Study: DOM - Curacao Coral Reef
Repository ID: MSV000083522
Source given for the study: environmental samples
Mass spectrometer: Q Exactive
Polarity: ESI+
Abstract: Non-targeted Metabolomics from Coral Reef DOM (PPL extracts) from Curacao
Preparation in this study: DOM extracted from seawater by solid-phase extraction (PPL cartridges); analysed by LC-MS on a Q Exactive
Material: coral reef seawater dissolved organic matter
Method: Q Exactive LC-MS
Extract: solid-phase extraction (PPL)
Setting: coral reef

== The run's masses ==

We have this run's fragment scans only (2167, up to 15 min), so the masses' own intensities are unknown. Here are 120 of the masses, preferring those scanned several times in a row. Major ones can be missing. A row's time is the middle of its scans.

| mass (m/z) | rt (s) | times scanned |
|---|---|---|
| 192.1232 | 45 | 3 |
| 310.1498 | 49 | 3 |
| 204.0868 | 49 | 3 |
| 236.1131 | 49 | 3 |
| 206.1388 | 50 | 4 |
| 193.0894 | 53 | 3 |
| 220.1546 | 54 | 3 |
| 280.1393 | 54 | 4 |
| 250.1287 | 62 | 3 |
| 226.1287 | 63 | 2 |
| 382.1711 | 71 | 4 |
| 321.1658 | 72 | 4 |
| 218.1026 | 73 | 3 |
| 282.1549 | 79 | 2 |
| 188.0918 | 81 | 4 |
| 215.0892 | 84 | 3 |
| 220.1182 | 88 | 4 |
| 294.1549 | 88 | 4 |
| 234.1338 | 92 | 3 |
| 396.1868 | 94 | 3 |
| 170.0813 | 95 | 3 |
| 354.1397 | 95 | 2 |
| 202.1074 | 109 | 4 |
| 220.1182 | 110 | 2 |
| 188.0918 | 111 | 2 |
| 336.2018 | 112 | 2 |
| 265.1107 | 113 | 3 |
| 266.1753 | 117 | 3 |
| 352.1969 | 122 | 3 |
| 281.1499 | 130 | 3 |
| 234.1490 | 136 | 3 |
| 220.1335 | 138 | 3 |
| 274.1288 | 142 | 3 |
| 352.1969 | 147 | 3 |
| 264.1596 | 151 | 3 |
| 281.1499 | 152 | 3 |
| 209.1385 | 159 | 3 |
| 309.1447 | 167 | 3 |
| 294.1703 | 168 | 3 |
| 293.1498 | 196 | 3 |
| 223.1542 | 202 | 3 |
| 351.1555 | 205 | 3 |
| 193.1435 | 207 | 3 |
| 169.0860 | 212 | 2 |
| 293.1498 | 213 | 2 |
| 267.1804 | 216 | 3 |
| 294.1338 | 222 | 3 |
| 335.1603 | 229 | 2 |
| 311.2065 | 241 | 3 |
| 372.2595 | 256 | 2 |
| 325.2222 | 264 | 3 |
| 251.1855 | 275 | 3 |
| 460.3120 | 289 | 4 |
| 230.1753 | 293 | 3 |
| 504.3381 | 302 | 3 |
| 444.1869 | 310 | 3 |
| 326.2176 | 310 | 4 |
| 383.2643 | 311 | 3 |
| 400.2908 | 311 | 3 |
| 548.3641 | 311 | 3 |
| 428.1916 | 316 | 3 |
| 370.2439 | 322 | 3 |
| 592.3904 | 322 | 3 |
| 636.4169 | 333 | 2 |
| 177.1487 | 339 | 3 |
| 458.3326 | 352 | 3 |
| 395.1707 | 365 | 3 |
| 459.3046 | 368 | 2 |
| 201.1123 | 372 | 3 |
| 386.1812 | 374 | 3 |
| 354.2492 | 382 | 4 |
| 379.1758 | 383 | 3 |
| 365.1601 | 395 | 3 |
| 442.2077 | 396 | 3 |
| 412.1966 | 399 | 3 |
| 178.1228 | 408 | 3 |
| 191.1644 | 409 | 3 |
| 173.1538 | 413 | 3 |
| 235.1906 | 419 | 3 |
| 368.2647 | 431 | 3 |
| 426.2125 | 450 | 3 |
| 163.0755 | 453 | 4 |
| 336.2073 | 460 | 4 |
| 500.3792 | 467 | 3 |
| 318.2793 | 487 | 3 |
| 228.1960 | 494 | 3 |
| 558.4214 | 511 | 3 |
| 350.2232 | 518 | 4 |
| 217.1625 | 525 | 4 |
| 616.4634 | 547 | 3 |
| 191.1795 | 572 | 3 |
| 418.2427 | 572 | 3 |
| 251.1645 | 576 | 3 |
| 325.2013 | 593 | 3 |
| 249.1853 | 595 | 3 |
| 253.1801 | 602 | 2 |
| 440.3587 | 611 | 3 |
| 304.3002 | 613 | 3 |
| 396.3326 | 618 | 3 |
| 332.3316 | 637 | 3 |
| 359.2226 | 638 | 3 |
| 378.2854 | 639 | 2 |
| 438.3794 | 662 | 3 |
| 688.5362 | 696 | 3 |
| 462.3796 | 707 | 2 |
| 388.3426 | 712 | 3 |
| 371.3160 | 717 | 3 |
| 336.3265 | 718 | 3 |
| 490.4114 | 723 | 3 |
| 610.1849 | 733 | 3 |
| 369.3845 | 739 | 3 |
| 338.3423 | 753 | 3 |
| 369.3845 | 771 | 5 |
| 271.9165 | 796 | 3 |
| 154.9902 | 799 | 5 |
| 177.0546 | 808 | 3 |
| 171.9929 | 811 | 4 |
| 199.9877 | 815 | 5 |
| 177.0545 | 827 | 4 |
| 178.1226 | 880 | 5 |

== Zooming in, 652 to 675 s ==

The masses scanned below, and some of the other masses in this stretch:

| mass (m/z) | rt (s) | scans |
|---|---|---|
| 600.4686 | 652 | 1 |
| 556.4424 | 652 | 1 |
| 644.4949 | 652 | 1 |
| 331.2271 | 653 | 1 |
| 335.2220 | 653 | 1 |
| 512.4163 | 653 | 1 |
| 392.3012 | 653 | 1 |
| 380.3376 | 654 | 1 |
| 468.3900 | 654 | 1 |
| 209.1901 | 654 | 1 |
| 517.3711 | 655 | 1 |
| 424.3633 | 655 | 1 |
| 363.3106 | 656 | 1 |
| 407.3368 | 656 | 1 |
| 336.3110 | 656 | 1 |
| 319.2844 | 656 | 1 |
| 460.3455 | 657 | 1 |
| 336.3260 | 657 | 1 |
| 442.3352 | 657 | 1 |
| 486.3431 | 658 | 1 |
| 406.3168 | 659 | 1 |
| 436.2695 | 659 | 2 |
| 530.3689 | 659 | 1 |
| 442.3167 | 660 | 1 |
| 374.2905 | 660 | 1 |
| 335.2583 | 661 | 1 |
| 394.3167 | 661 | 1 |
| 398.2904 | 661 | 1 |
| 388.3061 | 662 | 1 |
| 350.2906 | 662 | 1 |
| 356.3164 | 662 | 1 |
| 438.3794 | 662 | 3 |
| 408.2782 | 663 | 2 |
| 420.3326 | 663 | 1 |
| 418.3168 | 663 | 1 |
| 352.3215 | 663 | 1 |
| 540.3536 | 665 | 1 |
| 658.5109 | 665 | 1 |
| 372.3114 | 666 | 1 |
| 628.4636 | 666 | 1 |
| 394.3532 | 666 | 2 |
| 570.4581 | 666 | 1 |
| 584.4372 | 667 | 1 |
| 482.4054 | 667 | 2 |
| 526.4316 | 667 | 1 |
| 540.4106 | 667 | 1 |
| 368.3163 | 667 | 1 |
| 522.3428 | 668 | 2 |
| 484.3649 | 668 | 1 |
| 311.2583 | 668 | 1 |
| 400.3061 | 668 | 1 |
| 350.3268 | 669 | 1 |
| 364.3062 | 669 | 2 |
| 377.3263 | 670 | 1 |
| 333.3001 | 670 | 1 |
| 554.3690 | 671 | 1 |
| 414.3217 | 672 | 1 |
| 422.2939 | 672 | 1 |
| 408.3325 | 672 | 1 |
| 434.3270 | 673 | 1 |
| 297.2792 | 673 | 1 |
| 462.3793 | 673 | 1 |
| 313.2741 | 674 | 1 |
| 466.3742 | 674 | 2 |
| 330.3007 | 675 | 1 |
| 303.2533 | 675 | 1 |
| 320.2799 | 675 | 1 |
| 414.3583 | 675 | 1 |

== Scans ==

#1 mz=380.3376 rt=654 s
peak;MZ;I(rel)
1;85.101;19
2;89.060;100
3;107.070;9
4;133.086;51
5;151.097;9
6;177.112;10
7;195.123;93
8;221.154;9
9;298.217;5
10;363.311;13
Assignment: [M+NH4]+ of C20H42O5; probably 3,6,9,12-Tetraoxatetracosan-1-ol, CCCCCCCCCCCCOCCOCCOCCOCCO or a near isomer. Estimated probability 0.82. Class: Organooxygen compounds.
Peak formulas, by exact mass:
363.311: C20H43O5+ (NH3 lost)
195.123: C8H19O5+ (C12H27N lost)
151.097: C6H15O4+
107.070: C4H11O3+
85.101: C6H13+

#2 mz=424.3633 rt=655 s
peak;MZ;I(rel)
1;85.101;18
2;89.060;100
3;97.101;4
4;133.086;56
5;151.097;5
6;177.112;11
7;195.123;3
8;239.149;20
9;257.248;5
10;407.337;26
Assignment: [M+NH4]+ of C22H46O6; probably Laureth-5, CCCCCCCCCCCCOCCOCCOCCOCCOCCO or a near isomer. Estimated probability 0.82. Class: Organooxygen compounds.
Peak formulas, by exact mass:
407.337: C22H47O6+ (NH3 lost)
239.149: C10H23O6+ (C12H27N lost)
151.097: C6H15O4+
85.101: C6H13+

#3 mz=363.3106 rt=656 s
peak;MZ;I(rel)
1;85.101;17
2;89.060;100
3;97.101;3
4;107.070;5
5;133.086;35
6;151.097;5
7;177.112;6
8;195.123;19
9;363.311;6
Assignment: Elutes with scan 1, and the two masses fit one molecule, C20H42O5, as [M+NH4]+ there and [M+H]+ here. [M+H]+ of C20H42O5; a weak lead is 3,6,9,12-Tetraoxatetracosan-1-ol, CCCCCCCCCCCCOCCOCCOCCOCCO or something close to it. Estimated probability 0.58. Class: Organooxygen compounds.
Peak formulas, by exact mass:
363.311: C20H43O5+ precursor
195.123: C8H19O5+ (C12H24 lost)
151.097: C6H15O4+
107.070: C4H11O3+
85.101: C6H13+
Structure candidates for C20H42O5 [M+H]+, most likely first:
3,6,9,12-Tetraoxatetracosan-1-ol, CCCCCCCCCCCCOCCOCCOCCOCCO (0.30)
2-[2-[2-[2-(3-methylundecoxy)ethoxy]ethoxy]ethoxy]ethanol, CCCCCCCCC(C)CCOCCOCCOCCOCCO (0.03)
other (0.67)

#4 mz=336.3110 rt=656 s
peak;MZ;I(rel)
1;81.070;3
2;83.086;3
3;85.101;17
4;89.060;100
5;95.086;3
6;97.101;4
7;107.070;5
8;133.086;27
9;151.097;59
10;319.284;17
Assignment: [M+NH4]+ of C18H38O4; probably Triethylene Glycol Monododecyl Ether, CCCCCCCCCCCCOCCOCCOCCO or a near isomer. Estimated probability 0.72. Class: Organooxygen compounds.
Peak formulas, by exact mass:
319.284: C18H39O4+ (NH3 lost)
151.097: C6H15O4+ (C12H27N lost)
107.070: C4H11O3+
97.101: C7H13+
85.101: C6H13+

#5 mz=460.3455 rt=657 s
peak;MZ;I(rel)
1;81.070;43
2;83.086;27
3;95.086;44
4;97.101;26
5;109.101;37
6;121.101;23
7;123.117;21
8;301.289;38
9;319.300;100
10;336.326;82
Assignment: Ion formula probably C25H50NO4S+. Estimated probability 0.81.
Peak formulas, by exact mass:
336.326: C22H42NO+ (C3H8O3S lost)
319.300: C22H39O+
301.289: C22H37+
123.117: C9H15+
121.101: C9H13+
109.101: C8H13+
97.101: C7H13+
95.086: C7H11+
83.086: C6H11+
81.070: C6H9+

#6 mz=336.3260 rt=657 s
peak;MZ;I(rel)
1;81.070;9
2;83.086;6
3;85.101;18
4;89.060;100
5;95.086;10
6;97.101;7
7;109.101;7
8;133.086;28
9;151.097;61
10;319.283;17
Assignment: Ion formula probably C22H42NO+. A better scan would help confirm this. Much of the strong signal is not assigned to this ion.

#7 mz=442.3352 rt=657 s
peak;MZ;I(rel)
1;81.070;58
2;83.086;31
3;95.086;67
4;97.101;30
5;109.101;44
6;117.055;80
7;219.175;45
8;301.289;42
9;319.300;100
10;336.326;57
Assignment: Ion formula probably C25H48NO3S+. Another ion of the same compound would help confirm this. Estimated probability 0.79.
Peak formulas, by exact mass:
336.326: C22H42NO+ (C3H6O2S lost)
319.300: C22H39O+ (C3H9NO2S lost)
301.289: C22H37+
219.175: C15H23O+
117.055: C5H9O3+
109.101: C8H13+
97.101: C7H13+
95.086: C7H11+
83.086: C6H11+
81.070: C6H9+

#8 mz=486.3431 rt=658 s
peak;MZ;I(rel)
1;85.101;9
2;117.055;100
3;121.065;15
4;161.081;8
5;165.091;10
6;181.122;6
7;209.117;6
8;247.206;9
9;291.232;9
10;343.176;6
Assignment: The ion is C26H48NO7+. Estimated probability 0.99.
Peak formulas, by exact mass:
343.176: C17H27O7+ (C9H21N lost)
291.232: C19H31O2+ (C7H17NO5 lost)
247.206: C17H27O+
209.117: C12H17O3+
181.122: C11H17O2+
165.091: C10H13O2+
161.081: C7H13O4+
121.065: C8H9O+
117.055: C5H9O3+
85.101: C6H13+

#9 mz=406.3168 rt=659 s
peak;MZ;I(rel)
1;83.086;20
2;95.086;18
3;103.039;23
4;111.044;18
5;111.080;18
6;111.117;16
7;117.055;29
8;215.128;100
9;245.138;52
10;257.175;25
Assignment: Ion formula probably C21H44NO6+. Another ion of the same compound would help confirm this. Estimated probability 0.76.
Peak formulas, by exact mass:
215.128: C11H19O4+
117.055: C5H9O3+
111.117: C8H15+
111.080: C7H11O+
111.044: C6H7O2+
103.039: C4H7O3+
95.086: C7H11+
83.086: C6H11+

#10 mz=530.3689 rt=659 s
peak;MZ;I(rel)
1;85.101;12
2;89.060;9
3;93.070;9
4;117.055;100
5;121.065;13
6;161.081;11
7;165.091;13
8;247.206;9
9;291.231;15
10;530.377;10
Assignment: [M+NH4]+ of C28H48O8; a weak lead is CCCCCCCCCc1ccc(OCCOCCOCCOCCOCCOCC(=O)OC)cc1 or something close to it. Estimated probability 0.51.
Peak formulas, by exact mass:
291.231: C19H31O2+
247.206: C17H27O+
165.091: C10H13O2+
161.081: C7H13O4+
121.065: C8H9O+
117.055: C5H9O3+
93.070: C7H9+
85.101: C6H13+
Structure candidates for C28H48O8 [M+NH4]+, most likely first:
CCCCCCCCCc1ccc(OCCOCCOCCOCCOCCOCC(=O)OC)cc1 (0.27)
CCCCCCC(C)(C)c1ccc(OCCOCCOCCOCCOCCOCC(=O)OC)cc1 (in silico) (0.09)
other (0.64)

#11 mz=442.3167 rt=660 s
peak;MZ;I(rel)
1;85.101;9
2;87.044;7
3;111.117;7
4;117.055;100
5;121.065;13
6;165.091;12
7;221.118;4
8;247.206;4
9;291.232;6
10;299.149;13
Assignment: [M+NH4]+ of C24H40O6; a weak lead is CCCCCCCCCc1ccc(OCCOCCOCCOCC(=O)OC)cc1 or something close to it. Estimated probability 0.52. Class: Phenol ethers.
Peak formulas, by exact mass:
299.149: C15H23O6+ (C9H21N lost)
291.232: C19H31O2+ (C5H13NO4 lost)
165.091: C10H13O2+
121.065: C8H9O+
117.055: C5H9O3+
111.117: C8H15+
87.044: C4H7O2+
85.101: C6H13+
Structure candidates for C24H40O6 [M+NH4]+, most likely first:
CCCCCCCCCc1ccc(OCCOCCOCCOCC(=O)OC)cc1 (0.43)
CCCCCCC(C)(C)c1ccc(OCCOCCOCCOCC(=O)OC)cc1 (in silico) (0.04)
other (0.53)

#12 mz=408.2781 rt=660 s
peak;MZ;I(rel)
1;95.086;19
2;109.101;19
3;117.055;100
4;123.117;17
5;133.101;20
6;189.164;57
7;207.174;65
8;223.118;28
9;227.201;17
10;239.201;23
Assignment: Ion formula probably C20H42NO5S+. Estimated probability 0.51.
Peak formulas, by exact mass:
239.201: C15H27O2+
227.201: C14H27O2+ (C6H15NO3S lost)
207.174: C14H23O+
189.164: C14H21+
133.101: C10H13+
123.117: C9H15+
117.055: C5H9O3+
109.101: C8H13+
95.086: C7H11+

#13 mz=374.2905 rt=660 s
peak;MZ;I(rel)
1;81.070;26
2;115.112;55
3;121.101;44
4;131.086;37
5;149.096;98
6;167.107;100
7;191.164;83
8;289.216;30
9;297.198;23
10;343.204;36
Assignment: Ion formula probably C20H40NO5+. Estimated probability 0.59.
Peak formulas, by exact mass:
289.216: C19H29O2+
191.164: C10H23O3+ (C10H17NO2 lost)
167.107: C10H15O2+
149.096: C10H13O+
131.086: C10H11+
121.101: C9H13+
115.112: C7H15O+
81.070: C6H9+

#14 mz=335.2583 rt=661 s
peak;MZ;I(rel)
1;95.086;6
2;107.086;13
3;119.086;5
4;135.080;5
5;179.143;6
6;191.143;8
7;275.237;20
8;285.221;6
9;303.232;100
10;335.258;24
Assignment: Likely formula C21H34O3 ([M+H]+, ion C21H35O3+). Estimated probability 0.88.
Peak formulas, by exact mass:
335.258: C21H35O3+ precursor
303.232: C20H31O2+ (CH4O lost)
285.221: C20H29O+
275.237: C19H31O+ (C2H4O2 lost)
191.143: C13H19O+ (C8H16O2 lost)
179.143: C12H19O+ (C9H16O2 lost)
135.080: C9H11O+
119.086: C9H11+
107.086: C8H11+
95.086: C7H11+

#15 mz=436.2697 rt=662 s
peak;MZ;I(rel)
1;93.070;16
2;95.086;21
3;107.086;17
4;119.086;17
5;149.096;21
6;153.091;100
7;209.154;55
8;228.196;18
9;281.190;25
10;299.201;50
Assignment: Likely formula C24H34O6 ([M+NH4]+, ion C24H38NO6+). Estimated probability 0.99. Class: Prenol lipids.
Peak formulas, by exact mass:
299.201: C20H27O2+ (C4H11NO4 lost)
228.196: C13H26NO2+
209.154: C13H21O2+
153.091: C9H13O2+
149.096: C10H13O+
119.086: C9H11+
107.086: C8H11+
95.086: C7H11+
93.070: C7H9+

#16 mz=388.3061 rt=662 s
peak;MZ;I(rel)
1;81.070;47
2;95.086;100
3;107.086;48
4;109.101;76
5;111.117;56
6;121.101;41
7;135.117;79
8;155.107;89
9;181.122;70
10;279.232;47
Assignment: Likely formula C21H38O5 ([M+NH4]+, ion C21H42NO5+). Estimated probability 0.86.
Peak formulas, by exact mass:
279.232: C18H31O2+
181.122: C11H17O2+
155.107: C9H15O2+
135.117: C10H15+
121.101: C9H13+
111.117: C8H15+
109.101: C8H13+
107.086: C8H11+
95.086: C7H11+
81.070: C6H9+

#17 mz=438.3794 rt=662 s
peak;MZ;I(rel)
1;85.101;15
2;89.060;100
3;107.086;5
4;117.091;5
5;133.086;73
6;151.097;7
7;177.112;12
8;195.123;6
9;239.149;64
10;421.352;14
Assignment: Likely formula C23H48O6 ([M+NH4]+, ion C23H52NO6+). Estimated probability 0.96. Class: Organooxygen compounds.
Peak formulas, by exact mass:
421.352: C23H49O6+ (NH3 lost)
239.149: C10H23O6+ (C13H29N lost)
195.123: C8H19O5+
151.097: C6H15O4+
117.091: C6H13O2+
107.086: C8H11+
85.101: C6H13+

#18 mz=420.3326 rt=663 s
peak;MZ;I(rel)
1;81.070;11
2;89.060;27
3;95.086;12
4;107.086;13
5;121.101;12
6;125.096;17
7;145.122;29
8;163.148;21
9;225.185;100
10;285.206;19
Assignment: Ion formula probably C22H46NO6+. Another ion of the same compound would help confirm this. Estimated probability 0.54.
Peak formulas, by exact mass:
225.185: C14H25O2+
163.148: C12H19+
145.122: C8H17O2+
125.096: C8H13O+
121.101: C9H13+
107.086: C8H11+
95.086: C7H11+
81.070: C6H9+

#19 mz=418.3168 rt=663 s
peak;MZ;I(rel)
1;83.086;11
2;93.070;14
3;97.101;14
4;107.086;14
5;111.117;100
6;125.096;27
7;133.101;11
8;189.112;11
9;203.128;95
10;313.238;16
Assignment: Likely formula C22H40O6 ([M+NH4]+, ion C22H44NO6+). Estimated probability 0.86. Class: Fatty Acyls.
Peak formulas, by exact mass:
313.238: C18H33O4+ (C4H11NO2 lost)
203.128: C10H19O4+
189.112: C9H17O4+
133.101: C10H13+
125.096: C8H13O+
111.117: C8H15+
107.086: C8H11+
97.101: C7H13+
93.070: C7H9+
83.086: C6H11+

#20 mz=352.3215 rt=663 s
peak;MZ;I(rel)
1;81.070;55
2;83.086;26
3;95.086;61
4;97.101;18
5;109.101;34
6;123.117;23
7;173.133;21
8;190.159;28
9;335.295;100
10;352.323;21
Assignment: The ion is C22H42NO2+. Estimated probability 1.00.
Peak formulas, by exact mass:
352.323: C22H42NO2+ precursor
335.295: C22H39O2+ (NH3 lost)
190.159: C13H20N+
173.133: C13H17+
123.117: C9H15+
109.101: C8H13+
97.101: C7H13+
95.086: C7H11+
83.086: C6H11+
81.070: C6H9+

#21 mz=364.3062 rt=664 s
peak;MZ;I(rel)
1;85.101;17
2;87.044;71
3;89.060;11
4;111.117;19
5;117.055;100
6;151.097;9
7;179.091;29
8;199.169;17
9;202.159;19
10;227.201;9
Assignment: [M+NH4]+ of C19H38O5; a weak lead is methyl 2-[2-(2-dodecoxyethoxy)ethoxy]acetate, CCCCCCCCCCCCOCCOCCOCC(=O)OC or something close to it. Estimated probability 0.51.
Peak formulas, by exact mass:
199.169: C12H23O2+
179.091: C7H15O5+ (C12H27N lost)
151.097: C6H15O4+
117.055: C5H9O3+
111.117: C8H15+
87.044: C4H7O2+
85.101: C6H13+

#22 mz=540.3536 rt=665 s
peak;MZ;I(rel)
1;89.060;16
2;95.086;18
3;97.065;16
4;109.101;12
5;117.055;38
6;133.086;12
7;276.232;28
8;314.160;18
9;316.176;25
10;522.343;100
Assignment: Tentatively Methyl tumonoate B, CCCCCCCC=C(C)C(O)C(C)C(=O)N1CCCC1C(=O)OC(C(=O)OC(C)C(=O)OC)C(C)CC (C29H49NO8, [M+H]+). Estimated probability 0.53. Class: Peptidomimetics.
Peak formulas, by exact mass:
522.343: C29H48NO7+ (H2O lost)
316.176: C15H26NO6+
314.160: C15H24NO6+
276.232: C18H30NO+
117.055: C5H9O3+
109.101: C8H13+
97.065: C6H9O+
95.086: C7H11+
Structure candidates for C29H49NO8 [M+H]+, most likely first:
Methyl tumonoate B, CCCCCCCC=C(C)C(O)C(C)C(=O)N1CCCC1C(=O)OC(C(=O)OC(C)C(=O)OC)C(C)CC (0.53)
other (0.47)

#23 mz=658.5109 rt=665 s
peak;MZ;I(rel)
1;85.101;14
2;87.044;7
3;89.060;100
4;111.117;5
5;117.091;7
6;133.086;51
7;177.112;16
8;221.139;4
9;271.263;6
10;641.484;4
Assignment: [M+NH4]+ of C33H68O11; a weak lead is C13-Alcohol-10-ethoxylate, CCCCCCCCCCCCCOCCOCCOCCOCCOCCOCCOCCOCCOCCOCCO or something close to it. Estimated probability 0.52. Class: Organooxygen compounds.
Peak formulas, by exact mass:
641.484: C33H69O11+ (NH3 lost)
271.263: C17H35O2+
221.139: C10H21O5+
177.112: C8H17O4+
133.086: C6H13O3+
117.091: C6H13O2+
111.117: C8H15+
89.060: C4H9O2+
87.044: C4H7O2+
85.101: C6H13+
Structure candidates for C33H68O11 [M+NH4]+, most likely first:
C13-Alcohol-10-ethoxylate, CCCCCCCCCCCCCOCCOCCOCCOCCOCCOCCOCCOCCOCCOCCO (0.41)
CC(C)CCCCCCCCCCOCCOCCOCCOCCOCCOCCOCCOCCOCCOCCO (0.05)
other (0.54)

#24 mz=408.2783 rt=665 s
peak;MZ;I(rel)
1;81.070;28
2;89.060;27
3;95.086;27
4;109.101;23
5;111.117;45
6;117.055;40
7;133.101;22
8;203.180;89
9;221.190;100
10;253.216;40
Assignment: Ranked ion formulas (unconfirmed): C20H42NO5S+, score 0.70. Assuming C20H42NO5S+: fragments: 253.216 C16H29O2+, 221.190 C15H25O+, 203.180 C15H23+, 133.101 C10H13+, 117.055 C5H9O3+, 111.117 C8H15+, 109.101 C8H13+, 95.086 C7H11+, 81.070 C6H9+.

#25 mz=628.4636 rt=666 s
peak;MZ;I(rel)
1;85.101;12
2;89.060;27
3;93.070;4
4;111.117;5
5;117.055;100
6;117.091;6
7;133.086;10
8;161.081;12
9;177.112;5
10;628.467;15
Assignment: [M+NH4]+ of C31H62O11; a weak lead is CCCCCCCCCCCCOCCOCCOCCOCCOCCOCCOCCOCCOCC(=O)OC or something close to it. Estimated probability 0.56. Class: Carboxylic acids and derivatives.
Peak formulas, by exact mass:
628.467: C31H66NO11+ precursor
177.112: C8H17O4+
161.081: C7H13O4+
133.086: C6H13O3+
117.091: C6H13O2+
117.055: C5H9O3+
111.117: C8H15+
89.060: C4H9O2+
85.101: C6H13+

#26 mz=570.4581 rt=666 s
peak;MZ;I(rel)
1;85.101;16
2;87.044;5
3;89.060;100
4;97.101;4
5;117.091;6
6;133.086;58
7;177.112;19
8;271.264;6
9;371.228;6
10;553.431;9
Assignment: Likely formula C29H60O9 ([M+NH4]+, ion C29H64NO9+). Estimated probability 0.98. Class: Organooxygen compounds.
Peak formulas, by exact mass:
553.431: C29H61O9+ (NH3 lost)
371.228: C16H35O9+ (C13H29N lost)
271.264: C17H35O2+
177.112: C8H17O4+
133.086: C6H13O3+
117.091: C6H13O2+
97.101: C7H13+
89.060: C4H9O2+
87.044: C4H7O2+
85.101: C6H13+
Structure candidates for C29H60O9 [M+NH4]+, most likely first:
CCCCCCCCCCCCCOCCOCCOCCOCCOCCOCCOCCOCCO (0.24)
CCCCCCCCCCCCOCCOCCOCCOCCOCCOCCOCCOCCOC (0.04)
CC(C)CCCCCCCCCCOCCOCCOCCOCCOCCOCCOCCOCCO (0.03)
other (0.69)

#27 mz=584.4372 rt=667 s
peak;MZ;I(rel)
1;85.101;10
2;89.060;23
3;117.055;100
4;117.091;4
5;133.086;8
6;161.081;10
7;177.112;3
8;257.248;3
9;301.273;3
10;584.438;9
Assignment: [M+NH4]+ of C29H58O10; a weak lead is CCCCCCCCCCCCOCCOCCOCCOCCOCCOCCOCCOCC(=O)OC or something close to it. Estimated probability 0.61. Class: Carboxylic acids and derivatives.
Peak formulas, by exact mass:
584.438: C29H62NO10+ precursor
161.081: C7H13O4+
133.086: C6H13O3+
117.055: C5H9O3+
89.060: C4H9O2+
85.101: C6H13+

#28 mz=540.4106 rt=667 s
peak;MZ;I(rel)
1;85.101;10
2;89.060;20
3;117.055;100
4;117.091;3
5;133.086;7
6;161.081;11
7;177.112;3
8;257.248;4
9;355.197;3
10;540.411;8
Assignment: [M+NH4]+ of C27H54O9; probably CCCCCCCCCCCCOCCOCCOCCOCCOCCOCCOCC(=O)OC or a near isomer. Estimated probability 0.74. Class: Carboxylic acids and derivatives.
Peak formulas, by exact mass:
540.411: C27H58NO9+ precursor
161.081: C7H13O4+
133.086: C6H13O3+
117.055: C5H9O3+
89.060: C4H9O2+
85.101: C6H13+

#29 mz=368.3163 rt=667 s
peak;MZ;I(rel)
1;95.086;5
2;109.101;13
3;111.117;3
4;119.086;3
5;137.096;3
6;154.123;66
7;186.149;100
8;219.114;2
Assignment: Likely formula C22H41NO3 ([M+H]+, ion C22H42NO3+). Estimated probability 0.98.
Peak formulas, by exact mass:
186.149: C10H20NO2+ (C12H22O lost)
154.123: C9H16NO+
109.101: C8H13+
95.086: C7H11+

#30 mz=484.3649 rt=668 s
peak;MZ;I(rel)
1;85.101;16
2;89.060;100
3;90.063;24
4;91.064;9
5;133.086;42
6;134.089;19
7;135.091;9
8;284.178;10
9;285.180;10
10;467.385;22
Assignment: Likely formula C27H46O6 ([M+NH4]+, ion C27H50NO6+). A better scan would help confirm this. Estimated probability 0.71.
Peak formulas, by exact mass:
85.101: C6H13+

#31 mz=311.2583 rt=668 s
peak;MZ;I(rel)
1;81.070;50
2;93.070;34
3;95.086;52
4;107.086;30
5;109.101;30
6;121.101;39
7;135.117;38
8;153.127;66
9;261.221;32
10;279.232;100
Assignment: Likely the lipid FA 18:2;O methyl ester (C19H34O3, [M+H]+). Estimated probability 0.80.
Peak formulas, by exact mass:
279.232: C18H31O2+ (CH4O lost)
261.221: C18H29O+
153.127: C10H17O+ (C9H18O2 lost)
135.117: C10H15+ (C9H20O3 lost)
121.101: C9H13+ (C10H22O3 lost)
109.101: C8H13+
107.086: C8H11+
95.086: C7H11+
93.070: C7H9+
81.070: C6H9+

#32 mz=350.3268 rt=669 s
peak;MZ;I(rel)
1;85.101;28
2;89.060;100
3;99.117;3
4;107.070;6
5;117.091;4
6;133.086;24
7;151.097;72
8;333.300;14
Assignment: [M+NH4]+ of C19H40O4; a weak lead is 2-[2-(2-tridecoxyethoxy)ethoxy]ethanol, CCCCCCCCCCCCCOCCOCCOCCO or something close to it. Estimated probability 0.55. Class: Organooxygen compounds.
Peak formulas, by exact mass:
333.300: C19H41O4+ (NH3 lost)
151.097: C6H15O4+ (C13H29N lost)
117.091: C6H13O2+
107.070: C4H11O3+
85.101: C6H13+

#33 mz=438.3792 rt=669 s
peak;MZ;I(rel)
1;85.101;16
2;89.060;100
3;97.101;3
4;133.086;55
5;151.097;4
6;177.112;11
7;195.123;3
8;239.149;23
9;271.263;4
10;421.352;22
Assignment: Likely formula C23H48O6 ([M+NH4]+, ion C23H52NO6+). Estimated probability 0.99. Class: Organooxygen compounds.
Peak formulas, by exact mass:
421.352: C23H49O6+ (NH3 lost)
239.149: C10H23O6+ (C13H29N lost)
151.097: C6H15O4+
85.101: C6H13+

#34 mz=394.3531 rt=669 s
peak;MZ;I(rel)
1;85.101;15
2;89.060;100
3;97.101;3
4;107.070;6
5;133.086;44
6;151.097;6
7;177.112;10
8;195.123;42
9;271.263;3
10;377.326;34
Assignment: Likely formula C21H44O5 ([M+NH4]+, ion C21H48NO5+). Estimated probability 0.95. Class: Organooxygen compounds.
Peak formulas, by exact mass:
377.326: C21H45O5+ (NH3 lost)
195.123: C8H19O5+ (C13H29N lost)
151.097: C6H15O4+
107.070: C4H11O3+
85.101: C6H13+
Structure candidates for C21H44O5 [M+NH4]+, most likely first:
2-[2-[2-(2-tridecoxyethoxy)ethoxy]ethoxy]ethanol, CCCCCCCCCCCCCOCCOCCOCCOCCO (0.13)
2-[2-[2-(2-tridecan-7-yloxyethoxy)ethoxy]ethoxy]ethanol, CCCCCCC(CCCCCC)OCCOCCOCCOCCO (0.06)
CCCCCCCCCCCC(C)OCCOCCOCCOCCO (in silico) (0.04)
other (0.77)

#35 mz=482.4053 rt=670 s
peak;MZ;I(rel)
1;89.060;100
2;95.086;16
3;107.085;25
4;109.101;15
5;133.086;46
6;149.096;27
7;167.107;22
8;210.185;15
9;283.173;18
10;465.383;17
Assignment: Likely formula C25H52O7 ([M+NH4]+, ion C25H56NO7+). Estimated probability 0.95. Class: Organooxygen compounds.
Peak formulas, by exact mass:
210.185: C13H24NO+
167.107: C10H15O2+
149.096: C10H13O+
109.101: C8H13+
107.085: C8H11+
95.086: C7H11+
Structure candidates for C25H52O7 [M+NH4]+, most likely first:
CCCCCCCCCCCCCOCCOCCOCCOCCOCCOCCO (0.17)
CC(C)CCCCCCCCCCOCCOCCOCCOCCOCCOCCO (0.03)
other (0.80)

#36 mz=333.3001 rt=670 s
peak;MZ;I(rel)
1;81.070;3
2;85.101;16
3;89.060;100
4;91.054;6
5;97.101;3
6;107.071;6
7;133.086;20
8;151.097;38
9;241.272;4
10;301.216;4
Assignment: Elutes with scan 32, and the two masses fit one molecule, C19H40O4, as [M+NH4]+ there and [M+H]+ here. [M+H]+ of C19H40O4; a weak lead is 2-[2-(2-tridecoxyethoxy)ethoxy]ethanol, CCCCCCCCCCCCCOCCOCCOCCO or something close to it. Estimated probability 0.61. Class: Organooxygen compounds.
Peak formulas, by exact mass:
151.097: C6H15O4+ (C13H26 lost)
107.071: C4H11O3+
91.054: C7H7+
85.101: C6H13+

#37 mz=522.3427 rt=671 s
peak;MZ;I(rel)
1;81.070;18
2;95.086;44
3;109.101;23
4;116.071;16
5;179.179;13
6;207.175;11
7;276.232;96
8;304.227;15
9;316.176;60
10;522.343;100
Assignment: Comes out with scan 22, and the two masses fit one molecule, C29H49NO8, as [M+H]+ there and [M+H-H2O]+ here. The ion is then C29H48NO7+.
Peak formulas, by exact mass:
522.343: C29H48NO7+ precursor
316.176: C15H26NO6+
304.227: C19H30NO2+
276.232: C18H30NO+
207.175: C14H23O+
179.179: C13H23+
116.071: C5H10NO2+
109.101: C8H13+
95.086: C7H11+
81.070: C6H9+

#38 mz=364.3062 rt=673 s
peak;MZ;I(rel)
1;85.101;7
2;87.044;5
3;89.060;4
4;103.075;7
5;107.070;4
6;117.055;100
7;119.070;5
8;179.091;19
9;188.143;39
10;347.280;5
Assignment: The ion is C19H42NO5+. Estimated probability 1.00.
Peak formulas, by exact mass:
347.280: C19H39O5+ (NH3 lost)
188.143: C13H18N+
179.091: C7H15O5+ (C12H27N lost)
119.070: C5H11O3+
117.055: C5H9O3+
103.075: C5H11O2+
87.044: C4H7O2+
85.101: C6H13+

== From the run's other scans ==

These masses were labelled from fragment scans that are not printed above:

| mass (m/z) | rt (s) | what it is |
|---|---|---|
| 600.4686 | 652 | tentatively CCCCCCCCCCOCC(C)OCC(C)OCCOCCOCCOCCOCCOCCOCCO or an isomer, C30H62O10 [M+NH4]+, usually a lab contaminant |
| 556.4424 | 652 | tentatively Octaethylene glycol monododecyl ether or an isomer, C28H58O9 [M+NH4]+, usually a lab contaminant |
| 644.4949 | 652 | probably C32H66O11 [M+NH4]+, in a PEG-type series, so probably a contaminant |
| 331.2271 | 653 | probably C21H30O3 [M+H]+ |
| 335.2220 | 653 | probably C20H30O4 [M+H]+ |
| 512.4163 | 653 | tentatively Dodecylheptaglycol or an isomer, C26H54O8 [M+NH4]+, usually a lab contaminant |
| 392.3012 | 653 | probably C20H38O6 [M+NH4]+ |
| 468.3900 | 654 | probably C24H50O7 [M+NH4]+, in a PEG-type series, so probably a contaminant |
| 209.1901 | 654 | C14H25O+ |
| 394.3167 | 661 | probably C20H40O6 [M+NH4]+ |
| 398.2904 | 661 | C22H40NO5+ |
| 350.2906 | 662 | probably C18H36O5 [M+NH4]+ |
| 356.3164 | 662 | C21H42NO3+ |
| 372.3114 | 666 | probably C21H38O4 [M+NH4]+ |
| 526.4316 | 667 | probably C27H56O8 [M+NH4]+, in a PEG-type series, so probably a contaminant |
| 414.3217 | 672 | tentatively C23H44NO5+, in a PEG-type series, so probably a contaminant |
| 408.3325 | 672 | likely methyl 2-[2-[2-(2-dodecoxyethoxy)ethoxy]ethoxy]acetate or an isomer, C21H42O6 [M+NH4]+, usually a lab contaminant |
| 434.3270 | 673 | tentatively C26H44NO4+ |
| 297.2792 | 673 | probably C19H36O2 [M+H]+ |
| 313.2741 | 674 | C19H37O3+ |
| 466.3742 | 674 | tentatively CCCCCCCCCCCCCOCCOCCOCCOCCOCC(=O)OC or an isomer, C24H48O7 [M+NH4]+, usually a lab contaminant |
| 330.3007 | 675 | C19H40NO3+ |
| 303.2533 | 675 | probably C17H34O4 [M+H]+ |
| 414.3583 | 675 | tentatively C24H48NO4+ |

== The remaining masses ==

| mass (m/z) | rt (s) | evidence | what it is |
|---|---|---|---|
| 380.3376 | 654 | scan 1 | likely 3,6,9,12-Tetraoxatetracosan-1-ol or an isomer, C20H42O5 [M+NH4]+, usually a lab contaminant |
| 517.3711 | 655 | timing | probably [M+Na]+ of the molecule that gives 512.4163 (tentatively Dodecylheptaglycol or an isomer), usually a lab contaminant |
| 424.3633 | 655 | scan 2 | likely Laureth-5 or an isomer, C22H46O6 [M+NH4]+, usually a lab contaminant |
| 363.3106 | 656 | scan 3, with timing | probably [M+H]+ of the molecule that gives 380.3376 (likely 3,6,9,12-Tetraoxatetracosan-1-ol or an isomer), usually a lab contaminant |
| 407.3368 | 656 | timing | probably [M+H]+ of the molecule that gives 424.3633 (likely Laureth-5 or an isomer), usually a lab contaminant |
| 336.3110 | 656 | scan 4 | likely Triethylene Glycol Monododecyl Ether or an isomer, C18H38O4 [M+NH4]+, usually a lab contaminant |
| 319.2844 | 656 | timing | probably [M+H]+ of the molecule that gives 336.3110 (likely Triethylene Glycol Monododecyl Ether or an isomer), usually a lab contaminant |
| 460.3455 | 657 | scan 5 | tentatively C25H50NO4S+ |
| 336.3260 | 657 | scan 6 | tentatively C22H42NO+ (the spectrum may be mixed) |
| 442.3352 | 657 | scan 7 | tentatively C25H48NO3S+ |
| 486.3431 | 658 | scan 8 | C26H48NO7+ |
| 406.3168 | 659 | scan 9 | tentatively C21H44NO6+ |
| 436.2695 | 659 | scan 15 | probably C24H34O6 [M+NH4]+ |
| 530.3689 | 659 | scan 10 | tentatively CCCCCCCCCc1ccc(OCCOCCOCCOCCOCCOCC(=O)OC)cc1 or an isomer, C28H48O8 [M+NH4]+, usually a lab contaminant |
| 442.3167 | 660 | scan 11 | tentatively CCCCCCCCCc1ccc(OCCOCCOCCOCC(=O)OC)cc1 or an isomer, C24H40O6 [M+NH4]+, usually a lab contaminant |
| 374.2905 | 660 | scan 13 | tentatively C20H40NO5+ |
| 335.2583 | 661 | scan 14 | probably C21H34O3 [M+H]+ |
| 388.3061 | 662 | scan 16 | probably C21H38O5 [M+NH4]+ |
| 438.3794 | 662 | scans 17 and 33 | probably C23H48O6 [M+NH4]+, in a PEG-type series, so probably a contaminant |
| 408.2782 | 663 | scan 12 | tentatively C20H42NO5S+ |
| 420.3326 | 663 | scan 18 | tentatively C22H46NO6+ |
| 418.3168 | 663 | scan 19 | probably C22H40O6 [M+NH4]+ |
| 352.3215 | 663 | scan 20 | C22H42NO2+ |
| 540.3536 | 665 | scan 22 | tentatively Methyl tumonoate B, C29H49NO8 [M+H]+ |
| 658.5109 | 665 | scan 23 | tentatively C13-Alcohol-10-ethoxylate or an isomer, C33H68O11 [M+NH4]+, usually a lab contaminant |
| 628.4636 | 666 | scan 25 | tentatively CCCCCCCCCCCCOCCOCCOCCOCCOCCOCCOCCOCCOCC(=O)OC or an isomer, C31H62O11 [M+NH4]+, usually a lab contaminant |
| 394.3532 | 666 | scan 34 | probably C21H44O5 [M+NH4]+, in a PEG-type series, so probably a contaminant |
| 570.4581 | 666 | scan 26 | probably C29H60O9 [M+NH4]+, in a PEG-type series, so probably a contaminant |
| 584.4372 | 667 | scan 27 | tentatively CCCCCCCCCCCCOCCOCCOCCOCCOCCOCCOCCOCC(=O)OC or an isomer, C29H58O10 [M+NH4]+, usually a lab contaminant |
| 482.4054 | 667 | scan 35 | probably C25H52O7 [M+NH4]+, in a PEG-type series, so probably a contaminant |
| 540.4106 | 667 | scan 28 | likely CCCCCCCCCCCCOCCOCCOCCOCCOCCOCCOCC(=O)OC or an isomer, C27H54O9 [M+NH4]+, usually a lab contaminant |
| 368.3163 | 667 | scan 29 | probably C22H41NO3 [M+H]+ |
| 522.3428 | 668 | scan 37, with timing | probably [M+H-H2O]+ of the molecule that gives 540.3536 (tentatively Methyl tumonoate B) |
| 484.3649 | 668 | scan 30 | probably C27H46O6 [M+NH4]+ |
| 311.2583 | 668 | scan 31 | likely FA 18:2;O methyl ester, C19H34O3 [M+H]+ |
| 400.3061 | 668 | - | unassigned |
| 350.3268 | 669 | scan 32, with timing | probably [M+NH4]+ of the molecule that gives 333.3001 (tentatively 2-[2-(2-tridecoxyethoxy)ethoxy]ethanol or an isomer), usually a lab contaminant |
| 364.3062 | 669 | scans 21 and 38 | tentatively methyl 2-[2-(2-dodecoxyethoxy)ethoxy]acetate or an isomer, C19H38O5 [M+NH4]+, usually a lab contaminant |
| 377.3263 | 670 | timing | probably [M+H]+ of the molecule that gives 394.3532 (C21H44O5), in a PEG-type series, so probably a contaminant |
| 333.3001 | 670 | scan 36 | tentatively 2-[2-(2-tridecoxyethoxy)ethoxy]ethanol or an isomer, C19H40O4 [M+H]+, usually a lab contaminant |
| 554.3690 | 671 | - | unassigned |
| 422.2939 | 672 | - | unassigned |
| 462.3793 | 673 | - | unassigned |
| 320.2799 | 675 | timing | probably [M+NH4]+ of the molecule that gives 303.2533 (C17H34O4) |

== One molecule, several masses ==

- At 653 s, 2 masses probably come from one molecule, tentatively Dodecylheptaglycol or an isomer (C26H54O8), usually a lab contaminant: 512.4163 [M+NH4]+ and 517.3711 [M+Na]+.
- At 654 s, 2 masses probably come from one molecule, likely 3,6,9,12-Tetraoxatetracosan-1-ol or an isomer (C20H42O5), usually a lab contaminant: 380.3376 [M+NH4]+ and 363.3106 [M+H]+.
- At 655 s, 2 masses probably come from one molecule, likely Laureth-5 or an isomer (C22H46O6), usually a lab contaminant: 424.3633 [M+NH4]+ and 407.3368 [M+H]+.
- At 656 s, 2 masses probably come from one molecule, likely Triethylene Glycol Monododecyl Ether or an isomer (C18H38O4), usually a lab contaminant: 336.3110 [M+NH4]+ and 319.2844 [M+H]+.
- At 665 s, 2 masses probably come from one molecule, tentatively Methyl tumonoate B (C29H49NO8): 540.3536 [M+H]+ and 522.3428 [M+H-H2O]+.
- At 666 s, 2 masses probably come from one molecule, C21H44O5, in a PEG-type series, so probably a contaminant: 394.3532 [M+NH4]+ and 377.3263 [M+H]+.
- At 670 s, 2 masses probably come from one molecule, tentatively 2-[2-(2-tridecoxyethoxy)ethoxy]ethanol or an isomer (C19H40O4), usually a lab contaminant: 333.3001 [M+H]+ and 350.3268 [M+NH4]+.
- At 675 s, 2 masses probably come from one molecule, C17H34O4: 303.2533 [M+H]+ and 320.2799 [M+NH4]+.